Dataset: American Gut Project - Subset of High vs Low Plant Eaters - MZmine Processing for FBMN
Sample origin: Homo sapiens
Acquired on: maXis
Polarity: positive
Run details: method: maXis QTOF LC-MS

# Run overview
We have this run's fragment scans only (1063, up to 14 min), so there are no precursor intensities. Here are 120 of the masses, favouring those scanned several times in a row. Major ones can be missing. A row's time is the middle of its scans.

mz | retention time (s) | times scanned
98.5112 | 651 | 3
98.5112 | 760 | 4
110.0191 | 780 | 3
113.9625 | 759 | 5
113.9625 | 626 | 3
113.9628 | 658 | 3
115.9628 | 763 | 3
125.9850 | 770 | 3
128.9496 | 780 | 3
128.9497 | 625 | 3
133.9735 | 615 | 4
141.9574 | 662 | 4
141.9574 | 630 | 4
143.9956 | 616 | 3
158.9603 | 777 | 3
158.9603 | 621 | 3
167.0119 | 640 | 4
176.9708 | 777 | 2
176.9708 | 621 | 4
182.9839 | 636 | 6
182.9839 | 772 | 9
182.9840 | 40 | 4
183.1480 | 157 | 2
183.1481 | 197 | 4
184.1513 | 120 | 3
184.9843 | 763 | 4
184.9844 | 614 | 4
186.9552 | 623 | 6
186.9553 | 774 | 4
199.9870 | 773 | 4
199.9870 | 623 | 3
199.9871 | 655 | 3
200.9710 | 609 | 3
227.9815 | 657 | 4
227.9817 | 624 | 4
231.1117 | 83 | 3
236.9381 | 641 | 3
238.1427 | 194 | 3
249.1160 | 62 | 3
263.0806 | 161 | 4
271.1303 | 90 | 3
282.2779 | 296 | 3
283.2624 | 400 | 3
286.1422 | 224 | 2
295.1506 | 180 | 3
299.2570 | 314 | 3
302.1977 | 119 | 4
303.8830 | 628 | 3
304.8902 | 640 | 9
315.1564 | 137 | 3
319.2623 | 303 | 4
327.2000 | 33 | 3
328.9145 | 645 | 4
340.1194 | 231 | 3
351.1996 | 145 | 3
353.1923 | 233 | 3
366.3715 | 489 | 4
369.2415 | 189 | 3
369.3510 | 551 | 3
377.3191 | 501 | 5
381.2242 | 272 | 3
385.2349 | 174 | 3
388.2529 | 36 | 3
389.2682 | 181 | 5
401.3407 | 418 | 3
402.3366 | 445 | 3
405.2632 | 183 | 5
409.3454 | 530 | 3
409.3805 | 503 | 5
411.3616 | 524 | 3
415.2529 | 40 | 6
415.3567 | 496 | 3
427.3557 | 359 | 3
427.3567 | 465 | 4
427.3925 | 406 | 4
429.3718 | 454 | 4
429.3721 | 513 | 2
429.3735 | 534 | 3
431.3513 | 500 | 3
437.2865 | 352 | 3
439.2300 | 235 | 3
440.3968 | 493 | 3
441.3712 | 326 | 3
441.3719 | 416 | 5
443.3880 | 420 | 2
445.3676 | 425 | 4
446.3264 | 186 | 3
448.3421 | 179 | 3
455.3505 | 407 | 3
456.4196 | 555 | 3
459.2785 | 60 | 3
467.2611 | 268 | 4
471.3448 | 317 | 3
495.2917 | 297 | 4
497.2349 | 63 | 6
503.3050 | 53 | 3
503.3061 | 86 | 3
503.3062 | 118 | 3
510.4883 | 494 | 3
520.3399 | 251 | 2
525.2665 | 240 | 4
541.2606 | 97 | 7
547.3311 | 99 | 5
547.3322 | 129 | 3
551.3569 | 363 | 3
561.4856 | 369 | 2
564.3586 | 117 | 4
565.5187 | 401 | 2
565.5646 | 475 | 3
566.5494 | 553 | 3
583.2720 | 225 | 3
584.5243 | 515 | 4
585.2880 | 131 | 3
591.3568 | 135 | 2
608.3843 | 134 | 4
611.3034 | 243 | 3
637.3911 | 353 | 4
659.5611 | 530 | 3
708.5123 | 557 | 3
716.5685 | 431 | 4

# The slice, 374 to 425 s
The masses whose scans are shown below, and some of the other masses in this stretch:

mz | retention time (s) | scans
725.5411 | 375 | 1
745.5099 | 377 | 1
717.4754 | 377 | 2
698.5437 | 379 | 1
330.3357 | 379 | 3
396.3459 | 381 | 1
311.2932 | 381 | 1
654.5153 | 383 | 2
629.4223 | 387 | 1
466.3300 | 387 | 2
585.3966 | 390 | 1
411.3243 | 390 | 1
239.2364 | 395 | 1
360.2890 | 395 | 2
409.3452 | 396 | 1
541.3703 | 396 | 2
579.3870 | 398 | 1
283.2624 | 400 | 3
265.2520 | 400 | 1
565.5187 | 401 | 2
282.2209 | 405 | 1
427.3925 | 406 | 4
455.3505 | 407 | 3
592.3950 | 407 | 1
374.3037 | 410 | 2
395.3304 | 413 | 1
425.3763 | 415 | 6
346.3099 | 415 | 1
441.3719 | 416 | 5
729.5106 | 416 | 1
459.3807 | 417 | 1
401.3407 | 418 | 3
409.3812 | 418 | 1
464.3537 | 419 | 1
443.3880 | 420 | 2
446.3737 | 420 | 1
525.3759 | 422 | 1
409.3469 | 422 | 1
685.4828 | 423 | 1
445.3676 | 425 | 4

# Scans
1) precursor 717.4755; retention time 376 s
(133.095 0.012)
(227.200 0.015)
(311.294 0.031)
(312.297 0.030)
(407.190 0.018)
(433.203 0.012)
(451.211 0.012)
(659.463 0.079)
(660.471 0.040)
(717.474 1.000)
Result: Tentatively CCCCCCCCCCCCCCCCCC(=O)OCCOCCOCCOCCOCCOCCOCCOCCOCC(=O)O or a related isomer (C36H70O12, [M+Na]+). This scan alone may not settle the call.
Fragment ions:
- 227.200 C14H27O2+
- 311.294 C20H39O2+
- 407.190 C18H31O10+
- 433.203 C18H34NaO10+
- 717.474 C36H70NaO12+ (precursor)

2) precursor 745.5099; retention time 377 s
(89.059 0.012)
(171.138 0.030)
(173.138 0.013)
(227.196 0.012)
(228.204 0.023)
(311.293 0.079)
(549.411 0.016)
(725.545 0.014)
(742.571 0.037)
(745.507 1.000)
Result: Small ions: 89.059 C4H9O2+. Often a marker: 89.059 (polyethylene glycol unit); isomers are possible. No formula scored well. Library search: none.

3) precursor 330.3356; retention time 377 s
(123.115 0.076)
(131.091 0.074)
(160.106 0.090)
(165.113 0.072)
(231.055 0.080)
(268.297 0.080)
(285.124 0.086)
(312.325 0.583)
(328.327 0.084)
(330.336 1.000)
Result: The ion is C20H44NO2+.

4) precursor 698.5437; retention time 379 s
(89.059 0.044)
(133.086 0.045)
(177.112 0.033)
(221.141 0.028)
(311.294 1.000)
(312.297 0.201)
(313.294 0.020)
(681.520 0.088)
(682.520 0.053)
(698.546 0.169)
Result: [M+NH4]+ of C36H72O11; probably CCCCCCCCCCCCCCCCCC(=O)OCCOCCOCCOCCOCCOCCOCCOCCOCCO or a near isomer. Class: Fatty Acyls.
Fragment ions:
- 89.059 C4H9O2+
- 133.086 C6H13O3+
- 311.294 C20H39O2+

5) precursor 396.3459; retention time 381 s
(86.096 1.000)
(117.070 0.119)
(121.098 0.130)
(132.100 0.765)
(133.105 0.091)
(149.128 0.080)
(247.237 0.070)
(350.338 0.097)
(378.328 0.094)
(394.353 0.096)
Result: A weak lead: FA 18:1 amide of leucine, C24H45NO3, [M+H]+.
Fragment ions:
- 86.096 C5H12N+
- 117.070 C9H9+
- 132.100 C6H14NO2+
- 350.338 C23H44NO+ loss of CH2O2

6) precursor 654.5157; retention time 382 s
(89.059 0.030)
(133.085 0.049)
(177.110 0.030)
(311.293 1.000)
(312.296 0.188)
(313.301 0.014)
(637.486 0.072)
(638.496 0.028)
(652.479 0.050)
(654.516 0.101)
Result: C34H72NO10+; most likely C34H68O10 as [M+NH4]+. No structure assigned.
Ranked candidates for C34H68O10 [M+NH4]+:
- 0.57 CCCCCCCCCCCCCCCCCC(=O)OCCOCCOCCOCCOCCOCCOCCOCCO
- 0.43 not listed
Fragment ions:
- 311.293 C20H39O2+
- 637.486 C34H69O10+ loss of NH3
- 654.516 C34H72NO10+ (precursor)

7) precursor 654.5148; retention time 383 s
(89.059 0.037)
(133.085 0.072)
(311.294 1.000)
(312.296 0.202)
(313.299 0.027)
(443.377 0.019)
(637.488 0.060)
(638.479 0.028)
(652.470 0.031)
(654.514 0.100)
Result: C34H72NO10+; most likely C34H68O10 as [M+NH4]+. No structure assigned.
Ranked candidates for C34H68O10 [M+NH4]+:
- 0.57 CCCCCCCCCCCCCCCCCC(=O)OCCOCCOCCOCCOCCOCCOCCOCCO
- 0.43 not listed
Fragment ions:
- 311.294 C20H39O2+
- 637.488 C34H69O10+ loss of NH3
- 654.514 C34H72NO10+ (precursor)

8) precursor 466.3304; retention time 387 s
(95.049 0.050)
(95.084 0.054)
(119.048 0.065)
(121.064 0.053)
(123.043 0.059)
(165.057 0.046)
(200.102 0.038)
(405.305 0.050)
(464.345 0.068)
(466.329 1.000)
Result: No formula scored well. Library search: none.

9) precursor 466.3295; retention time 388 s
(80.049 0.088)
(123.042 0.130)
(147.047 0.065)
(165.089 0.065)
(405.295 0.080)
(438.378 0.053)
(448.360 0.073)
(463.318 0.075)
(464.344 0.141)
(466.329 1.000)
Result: Small ions: 80.049 C5H6N+. No formula scored well. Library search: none.

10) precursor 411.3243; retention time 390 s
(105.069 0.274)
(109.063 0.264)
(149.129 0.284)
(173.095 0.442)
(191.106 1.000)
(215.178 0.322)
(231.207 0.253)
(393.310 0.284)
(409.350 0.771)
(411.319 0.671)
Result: Best ion formula, uncertain: C28H43O2+.
Fragment ions:
- 105.069 C8H9+
- 109.063 C7H9O+
- 173.095 C12H13O+
- 191.106 C12H15O2+
- 215.178 C16H23+ loss of C12H20O2
- 231.207 C17H27+ loss of C11H16O2
- 393.310 C28H41O+ loss of H2O
- 411.319 C28H43O2+ (precursor)

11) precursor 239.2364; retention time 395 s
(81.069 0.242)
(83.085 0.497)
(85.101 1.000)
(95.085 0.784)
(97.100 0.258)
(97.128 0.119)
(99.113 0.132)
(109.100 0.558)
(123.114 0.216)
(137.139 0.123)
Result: The ion is C16H31O+. Class: Fatty Acyls.
Fragment ions:
- 81.069 C6H9+ loss of C10H22O
- 83.085 C6H11+ loss of C10H20O
- 85.101 C6H13+ loss of C10H18O
- 95.085 C7H11+ loss of C9H20O
- 97.100 C7H13+ loss of C9H18O
- 109.100 C8H13+ loss of C8H18O

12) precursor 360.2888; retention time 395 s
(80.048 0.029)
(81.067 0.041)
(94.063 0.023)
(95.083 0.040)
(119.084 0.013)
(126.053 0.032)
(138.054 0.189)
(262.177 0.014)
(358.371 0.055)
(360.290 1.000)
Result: Best ion formula, uncertain: C23H38NO2+.
Fragment ions:
- 80.048 C5H6N+
- 94.063 C6H8N+
- 119.084 C9H11+
- 126.053 C6H8NO2+
- 138.054 C7H8NO2+
- 262.177 C16H24NO2+ loss of C7H14
- 360.290 C23H38NO2+ (precursor)

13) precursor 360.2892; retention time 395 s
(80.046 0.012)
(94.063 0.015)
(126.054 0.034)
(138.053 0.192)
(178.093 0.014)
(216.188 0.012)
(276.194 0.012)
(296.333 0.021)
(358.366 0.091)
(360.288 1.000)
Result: C23H38NO2+; most likely C23H37NO2 as [M+H]+. No structure assigned.
Ranked candidates for C23H37NO2 [M+H]+:
- 0.14 CC(C)c1cccc(C(C)C)c1OC(=O)NCC1(C)CCCC(C)(C)C1
- 0.04 4-(hexadec-15-enylamino)benzoic acid, C=CCCCCCCCCCCCCCCNc1ccc(C(=O)O)cc1
- 0.82 not listed
Fragment ions:
- 126.054 C6H8NO2+
- 138.053 C7H8NO2+
- 276.194 C17H26NO2+ loss of C6H12
- 360.288 C23H38NO2+ (precursor)

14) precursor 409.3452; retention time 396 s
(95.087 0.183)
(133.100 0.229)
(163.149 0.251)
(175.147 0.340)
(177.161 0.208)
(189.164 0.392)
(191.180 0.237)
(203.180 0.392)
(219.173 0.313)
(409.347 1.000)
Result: The ion is C29H45O+.
Ranked candidates:
- 0.07 CC1(C)CCC2=C(C1)C1=CCC3C4(C)CCC(=O)C(C)(C)C4CCC3(C)C1(C)CC2 as [M+H]+ (in silico)
- 0.05 CC1(C)CCC2(O)CCC3(C)C(=CCC4C5(C)CCC(=O)C(C)(C)C5CCC43C)C2C1 as [M+H-H2O]+
- 0.88 not listed
Fragment ions:
- 133.100 C10H13+
- 175.147 C13H19+
- 177.161 C13H21+
- 189.164 C14H21+
- 203.180 C15H23+
- 219.173 C15H23O+ loss of C14H22
- 409.347 C29H45O+ (precursor)

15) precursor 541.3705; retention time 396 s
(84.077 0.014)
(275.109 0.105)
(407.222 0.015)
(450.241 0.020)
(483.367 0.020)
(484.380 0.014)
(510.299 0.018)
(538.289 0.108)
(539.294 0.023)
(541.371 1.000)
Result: The ion is C28H54NaO8+. This scan alone may not settle the call.

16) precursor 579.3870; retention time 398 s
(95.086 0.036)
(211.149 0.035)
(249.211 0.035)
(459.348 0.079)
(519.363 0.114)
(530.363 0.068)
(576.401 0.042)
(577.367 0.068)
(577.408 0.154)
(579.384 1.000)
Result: Losses from the precursor: C2H4O2 to 519.363. Small ions: 95.086 C7H11+. No formula scored well. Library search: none.

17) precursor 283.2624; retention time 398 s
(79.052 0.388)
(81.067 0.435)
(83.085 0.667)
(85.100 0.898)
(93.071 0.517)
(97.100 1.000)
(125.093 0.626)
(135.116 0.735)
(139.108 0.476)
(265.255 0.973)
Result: The ion is C18H35O2+.

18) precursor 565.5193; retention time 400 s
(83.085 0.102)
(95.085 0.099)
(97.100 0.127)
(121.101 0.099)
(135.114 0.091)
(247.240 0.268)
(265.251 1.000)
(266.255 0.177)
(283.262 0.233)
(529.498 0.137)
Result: The ion is C36H69O4+. Class: Fatty Acyls.
Fragment ions:
- 83.085 C6H11+
- 95.085 C7H11+
- 97.100 C7H13+
- 121.101 C9H13+
- 247.240 C18H31+
- 265.251 C18H33O+
- 283.262 C18H35O2+
- 529.498 C36H65O2+ loss of 2 H2O

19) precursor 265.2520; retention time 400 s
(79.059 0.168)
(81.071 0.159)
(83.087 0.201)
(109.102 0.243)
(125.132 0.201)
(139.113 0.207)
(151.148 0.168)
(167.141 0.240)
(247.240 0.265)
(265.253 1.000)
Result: C18H33O+; most likely C18H32O as [M+H]+. No structure assigned.

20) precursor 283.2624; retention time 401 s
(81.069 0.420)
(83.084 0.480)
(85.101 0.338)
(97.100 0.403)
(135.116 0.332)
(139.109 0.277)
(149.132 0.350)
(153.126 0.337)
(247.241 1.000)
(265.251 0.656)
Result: Level 3: C18H34O2 | [M+H]+ | FA 18:1 or isomer.
Fragment ions:
- 97.100 C7H13+ loss of C11H22O2
- 135.116 C10H15+
- 139.109 C9H15O+ loss of C9H20O
- 149.132 C11H17+
- 153.126 C10H17O+ loss of C8H18O
- 247.241 C18H31+ loss of 2 H2O
- 265.251 C18H33O+ loss of H2O

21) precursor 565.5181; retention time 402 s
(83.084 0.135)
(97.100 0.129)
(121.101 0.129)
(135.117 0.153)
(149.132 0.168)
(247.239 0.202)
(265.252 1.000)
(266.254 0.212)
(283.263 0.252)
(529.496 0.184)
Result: Elutes with scan 20, and together they fit one molecule, C18H34O2, as [M+H]+ there and [2M+H]+ here. So this ion is probably C36H69O4+.
Fragment ions:
- 83.084 C6H11+
- 97.100 C7H13+
- 121.101 C9H13+
- 135.117 C10H15+
- 149.132 C11H17+
- 247.239 C18H31+
- 265.252 C18H33O+
- 283.263 C18H35O2+
- 529.496 C36H65O2+ loss of 2 H2O

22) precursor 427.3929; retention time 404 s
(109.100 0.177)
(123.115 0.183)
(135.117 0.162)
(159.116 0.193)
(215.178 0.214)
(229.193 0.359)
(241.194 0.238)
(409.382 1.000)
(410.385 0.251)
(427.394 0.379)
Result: The ion is C30H51O+.
Fragment ions:
- 109.100 C8H13+
- 123.115 C9H15+
- 135.117 C10H15+
- 159.116 C12H15+
- 215.178 C16H23+
- 229.193 C17H25+ loss of C13H26O
- 241.194 C18H25+ loss of C12H26O
- 409.382 C30H49+ loss of H2O
- 427.394 C30H51O+ (precursor)

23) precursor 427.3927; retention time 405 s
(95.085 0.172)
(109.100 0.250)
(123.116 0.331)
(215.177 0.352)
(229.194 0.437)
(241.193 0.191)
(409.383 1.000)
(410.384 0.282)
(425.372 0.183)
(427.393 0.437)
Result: The ion is C30H51O+.
Fragment ions:
- 95.085 C7H11+
- 109.100 C8H13+
- 123.116 C9H15+
- 215.177 C16H23+
- 229.194 C17H25+ loss of C13H26O
- 241.193 C18H25+ loss of C12H26O
- 409.383 C30H49+ loss of H2O
- 427.393 C30H51O+ (precursor)

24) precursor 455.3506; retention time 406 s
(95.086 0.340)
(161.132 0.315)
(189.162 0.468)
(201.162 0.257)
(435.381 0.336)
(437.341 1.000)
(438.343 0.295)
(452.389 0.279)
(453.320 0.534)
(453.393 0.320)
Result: C30H47O3+; most likely C30H46O3 as [M+H]+. No structure assigned.
Fragment ions:
- 95.086 C7H11+
- 161.132 C12H17+
- 189.162 C14H21+
- 201.162 C15H21+
- 437.341 C30H45O2+ loss of H2O

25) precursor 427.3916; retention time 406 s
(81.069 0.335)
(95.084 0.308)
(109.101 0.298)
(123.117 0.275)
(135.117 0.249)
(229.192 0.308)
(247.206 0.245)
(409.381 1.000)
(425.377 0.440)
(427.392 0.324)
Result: C30H51O+; most likely C30H50O as [M+H]+. No structure assigned.
Ranked candidates for C30H50O [M+H]+:
- 0.40 Citrostadienol, CC=C(CCC(C)C1CCC2C3=CCC4C(C)C(O)CCC4(C)C3CCC21C)C(C)C
- 0.21 obtusifoliol, C=C(CCC(C)C1CCC2(C)C3=C(CCC12C)C1(C)CCC(O)C(C)C1CC3)C(C)C
- 0.08 lanosterol, CC(C)=CCCC(C)C1CCC2(C)C3=C(CCC12C)C1(C)CCC(O)C(C)(C)C1CC3
- 0.04 CC=C(CCC(C)C1CCC2C3=CCC4(C)CC(O)CCC4(C)C3CCC21C)C(C)C
- 0.04 C=C(CCC(C)C1CCC2(C)C3=C(CCC12C)C1CCC(O)C(C)(C)C1CC3)C(C)C
- 0.23 not listed
Fragment ions:
- 81.069 C6H9+
- 95.084 C7H11+
- 109.101 C8H13+
- 123.117 C9H15+
- 135.117 C10H15+
- 229.192 C17H25+ loss of C13H26O
- 247.206 C17H27O+ loss of C13H24
- 409.381 C30H49+ loss of H2O
- 427.392 C30H51O+ (precursor)

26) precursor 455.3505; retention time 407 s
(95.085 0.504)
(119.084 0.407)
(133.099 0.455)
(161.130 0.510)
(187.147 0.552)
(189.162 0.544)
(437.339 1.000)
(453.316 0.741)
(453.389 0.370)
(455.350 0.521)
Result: Losses from the precursor: H2O to 437.339. Small ions: 95.085 C7H11+. No formula scored well. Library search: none.

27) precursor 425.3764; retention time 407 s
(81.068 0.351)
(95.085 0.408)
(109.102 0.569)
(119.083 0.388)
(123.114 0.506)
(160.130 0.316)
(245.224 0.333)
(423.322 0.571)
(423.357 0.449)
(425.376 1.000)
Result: The ion is C30H49O+.

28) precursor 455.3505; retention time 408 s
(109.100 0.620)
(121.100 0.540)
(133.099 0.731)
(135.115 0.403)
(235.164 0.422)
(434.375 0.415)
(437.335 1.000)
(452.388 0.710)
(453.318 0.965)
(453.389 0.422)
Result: Losses from the precursor: H2O to 437.335. No formula scored well. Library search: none.

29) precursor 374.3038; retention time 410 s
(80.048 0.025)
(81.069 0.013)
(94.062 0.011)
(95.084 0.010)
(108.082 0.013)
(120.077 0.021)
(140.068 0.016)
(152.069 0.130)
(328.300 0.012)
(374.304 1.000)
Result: The ion is C24H40NO2+.
Fragment ions:
- 80.048 C5H6N+
- 81.069 C6H9+
- 95.084 C7H11+
- 140.068 C7H10NO2+
- 152.069 C8H10NO2+
- 328.300 C23H38N+ loss of CH2O2
- 374.304 C24H40NO2+ (precursor)

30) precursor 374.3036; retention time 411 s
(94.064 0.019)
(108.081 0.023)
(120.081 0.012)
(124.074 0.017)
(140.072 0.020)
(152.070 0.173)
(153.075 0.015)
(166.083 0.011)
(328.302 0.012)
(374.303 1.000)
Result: The ion is C24H40NO2+.
Fragment ions:
- 94.064 C6H8N+
- 108.081 C7H10N+
- 120.081 C8H10N+
- 124.074 C7H10NO+
- 152.070 C8H10NO2+
- 374.303 C24H40NO2+ (precursor)

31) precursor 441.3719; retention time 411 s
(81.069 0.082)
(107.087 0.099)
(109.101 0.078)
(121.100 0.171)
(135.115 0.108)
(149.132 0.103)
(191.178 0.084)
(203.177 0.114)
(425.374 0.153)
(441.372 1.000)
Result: The ion is C30H49O2+.
Fragment ions:
- 81.069 C6H9+
- 109.101 C8H13+
- 121.100 C9H13+
- 135.115 C10H15+
- 149.132 C11H17+
- 191.178 C14H23+
- 203.177 C15H23+
- 441.372 C30H49O2+ (precursor)

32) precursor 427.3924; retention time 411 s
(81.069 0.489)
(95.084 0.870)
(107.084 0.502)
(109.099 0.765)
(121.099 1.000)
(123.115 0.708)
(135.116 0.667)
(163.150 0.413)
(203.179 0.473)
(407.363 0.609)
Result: C30H51O+; most likely C30H50O as [M+H]+. No structure assigned.
Ranked candidates for C30H50O [M+H]+:
- 0.20 3-Epilupeol, C=C(C)C1CCC2(C)CCC3(C)C(CCC4C5(C)CCC(O)C(C)(C)C5CCC43C)C12
- 0.12 cycloartenol, CC(C)=CCCC(C)C1CCC2(C)C3CCC4C(C)(C)C(O)CCC45CC35CCC12C
- 0.09 Friedelin, CC1C(=O)CCC2C1(C)CCC1C2(C)CCC2(C)C3CC(C)(C)CCC3(C)CCC12C
- 0.07 beta-amyrin, CC1(C)CCC2(C)CCC3(C)C(=CCC4C5(C)CCC(O)C(C)(C)C5CCC43C)C2C1
- 0.07 lanosterol, CC(C)=CCCC(C)C1CCC2(C)C3=C(CCC12C)C1(C)CCC(O)C(C)(C)C1CC3
- 0.45 not listed
Fragment ions:
- 81.069 C6H9+
- 95.084 C7H11+
- 107.084 C8H11+
- 109.099 C8H13+
- 121.099 C9H13+
- 123.115 C9H15+
- 135.116 C10H15+
- 203.179 C15H23+

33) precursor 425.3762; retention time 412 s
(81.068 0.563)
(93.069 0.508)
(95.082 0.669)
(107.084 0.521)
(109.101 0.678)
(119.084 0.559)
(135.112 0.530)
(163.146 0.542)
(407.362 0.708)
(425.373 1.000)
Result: The ion is C30H49O+.

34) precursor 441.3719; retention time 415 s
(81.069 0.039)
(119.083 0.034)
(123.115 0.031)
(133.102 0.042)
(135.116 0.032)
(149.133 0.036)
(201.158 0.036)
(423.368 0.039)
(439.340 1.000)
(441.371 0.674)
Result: Best ion formula, uncertain: C30H49O2+. Much of the strong signal is not assigned to this ion.

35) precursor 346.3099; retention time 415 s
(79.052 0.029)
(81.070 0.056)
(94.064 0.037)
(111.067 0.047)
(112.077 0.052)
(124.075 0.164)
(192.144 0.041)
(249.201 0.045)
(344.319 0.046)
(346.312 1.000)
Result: Small ions: 94.064 C6H8N+, 81.070 C6H9+. No formula scored well. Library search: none.

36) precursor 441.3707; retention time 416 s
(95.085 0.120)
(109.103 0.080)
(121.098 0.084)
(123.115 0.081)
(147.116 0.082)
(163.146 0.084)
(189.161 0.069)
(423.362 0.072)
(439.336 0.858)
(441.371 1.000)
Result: The ion is C30H49O2+.

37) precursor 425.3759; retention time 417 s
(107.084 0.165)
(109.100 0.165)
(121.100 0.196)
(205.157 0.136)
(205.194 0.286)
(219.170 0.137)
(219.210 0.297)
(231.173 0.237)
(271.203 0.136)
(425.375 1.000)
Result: C30H49O+; most likely C30H48O as [M+H]+. No structure assigned.
Fragment ions:
- 107.084 C8H11+
- 109.100 C8H13+
- 121.100 C9H13+
- 205.157 C14H21O+
- 205.194 C15H25+
- 219.210 C16H27+
- 231.173 C16H23O+ loss of C14H26
- 271.203 C19H27O+ loss of C11H22
- 425.375 C30H49O+ (precursor)

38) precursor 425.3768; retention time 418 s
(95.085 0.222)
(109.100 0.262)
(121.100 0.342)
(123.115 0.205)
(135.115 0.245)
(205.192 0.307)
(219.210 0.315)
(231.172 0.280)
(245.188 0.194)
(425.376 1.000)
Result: C30H49O+; most likely C30H48O as [M+H]+. No structure assigned.
Fragment ions:
- 95.085 C7H11+
- 109.100 C8H13+
- 121.100 C9H13+
- 123.115 C9H15+
- 135.115 C10H15+
- 205.192 C15H25+
- 219.210 C16H27+
- 231.172 C16H23O+ loss of C14H26
- 245.188 C17H25O+ loss of C13H24
- 425.376 C30H49O+ (precursor)

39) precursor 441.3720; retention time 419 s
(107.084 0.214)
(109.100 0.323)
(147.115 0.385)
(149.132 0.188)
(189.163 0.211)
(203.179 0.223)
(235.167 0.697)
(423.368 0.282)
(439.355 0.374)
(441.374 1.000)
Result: Candidate ion formulas, none certain: C30H49O2+ 0.79. Under C30H49O2+: peaks explained: 235.167 C15H23O2+, 203.179 C15H23+, 189.163 C14H21+, 149.132 C11H17+, 147.115 C11H15+, 109.100 C8H13+, 107.084 C8H11+. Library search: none.

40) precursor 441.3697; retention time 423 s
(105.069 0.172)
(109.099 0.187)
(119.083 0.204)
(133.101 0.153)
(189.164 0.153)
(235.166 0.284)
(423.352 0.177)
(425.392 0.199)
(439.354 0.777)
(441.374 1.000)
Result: Candidate ion formulas, none certain: C30H49O2+ 0.52. Under C30H49O2+: assigned product ions: 235.166 C15H23O2+, 133.101 C10H13+, 119.083 C9H11+, 109.099 C8H13+, 105.069 C8H9+. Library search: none.

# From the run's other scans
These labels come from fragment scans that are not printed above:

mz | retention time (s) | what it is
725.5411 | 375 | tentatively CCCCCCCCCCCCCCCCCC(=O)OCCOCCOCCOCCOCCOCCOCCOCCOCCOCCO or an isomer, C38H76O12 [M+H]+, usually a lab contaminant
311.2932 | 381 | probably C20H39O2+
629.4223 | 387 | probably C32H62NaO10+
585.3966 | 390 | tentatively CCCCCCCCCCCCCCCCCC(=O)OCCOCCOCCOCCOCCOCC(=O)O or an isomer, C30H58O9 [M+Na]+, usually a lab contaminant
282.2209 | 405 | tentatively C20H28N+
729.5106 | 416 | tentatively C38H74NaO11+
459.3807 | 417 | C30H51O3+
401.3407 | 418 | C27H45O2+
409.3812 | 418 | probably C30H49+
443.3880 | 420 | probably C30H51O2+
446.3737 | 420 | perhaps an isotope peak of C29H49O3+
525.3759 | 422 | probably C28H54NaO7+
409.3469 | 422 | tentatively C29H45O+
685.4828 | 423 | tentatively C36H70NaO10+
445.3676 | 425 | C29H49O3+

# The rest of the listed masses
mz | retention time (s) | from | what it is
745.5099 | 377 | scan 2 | no label
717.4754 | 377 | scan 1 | tentatively CCCCCCCCCCCCCCCCCC(=O)OCCOCCOCCOCCOCCOCCOCCOCCOCC(=O)O or an isomer, C36H70O12 [M+Na]+, usually a lab contaminant
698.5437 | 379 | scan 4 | likely CCCCCCCCCCCCCCCCCC(=O)OCCOCCOCCOCCOCCOCCOCCOCCOCCO or an isomer, C36H72O11 [M+NH4]+, usually a lab contaminant
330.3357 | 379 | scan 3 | probably C20H44NO2+
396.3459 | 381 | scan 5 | tentatively FA 18:1 amide of leucine, C24H45NO3 [M+H]+
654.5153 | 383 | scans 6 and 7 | probably C34H68O10 [M+NH4]+
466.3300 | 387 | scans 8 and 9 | no label
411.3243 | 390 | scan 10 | tentatively C28H43O2+
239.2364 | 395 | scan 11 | C16H31O+
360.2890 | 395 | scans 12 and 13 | probably C23H37NO2 [M+H]+
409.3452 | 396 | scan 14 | C29H45O+
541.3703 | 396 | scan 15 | probably C28H54NaO8+
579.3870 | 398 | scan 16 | no label
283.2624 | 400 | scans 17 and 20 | tentatively FA 18:1 or an isomer, C18H34O2 [M+H]+
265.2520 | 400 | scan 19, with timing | probably [M+H-H2O]+ of the molecule that gives 283.2624 (tentatively FA 18:1 or an isomer)
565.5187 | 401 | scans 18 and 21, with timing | probably [2M+H]+ of the molecule that gives 283.2624 (tentatively FA 18:1 or an isomer)
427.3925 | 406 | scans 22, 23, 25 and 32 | probably C30H50O [M+H]+
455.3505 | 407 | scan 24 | probably C30H46O3 [M+H]+
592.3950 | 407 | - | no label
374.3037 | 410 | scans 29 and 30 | C24H40NO2+
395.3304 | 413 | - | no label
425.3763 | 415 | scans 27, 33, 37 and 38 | probably C30H48O [M+H]+
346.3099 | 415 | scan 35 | no label
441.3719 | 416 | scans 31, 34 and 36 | C30H49O2+
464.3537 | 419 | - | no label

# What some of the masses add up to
- At 400 s, 3 masses probably come from one molecule, tentatively FA 18:1 or an isomer (C18H34O2): 283.2624 [M+H]+, 265.2520 [M+H-H2O]+ and 565.5187 [2M+H]+.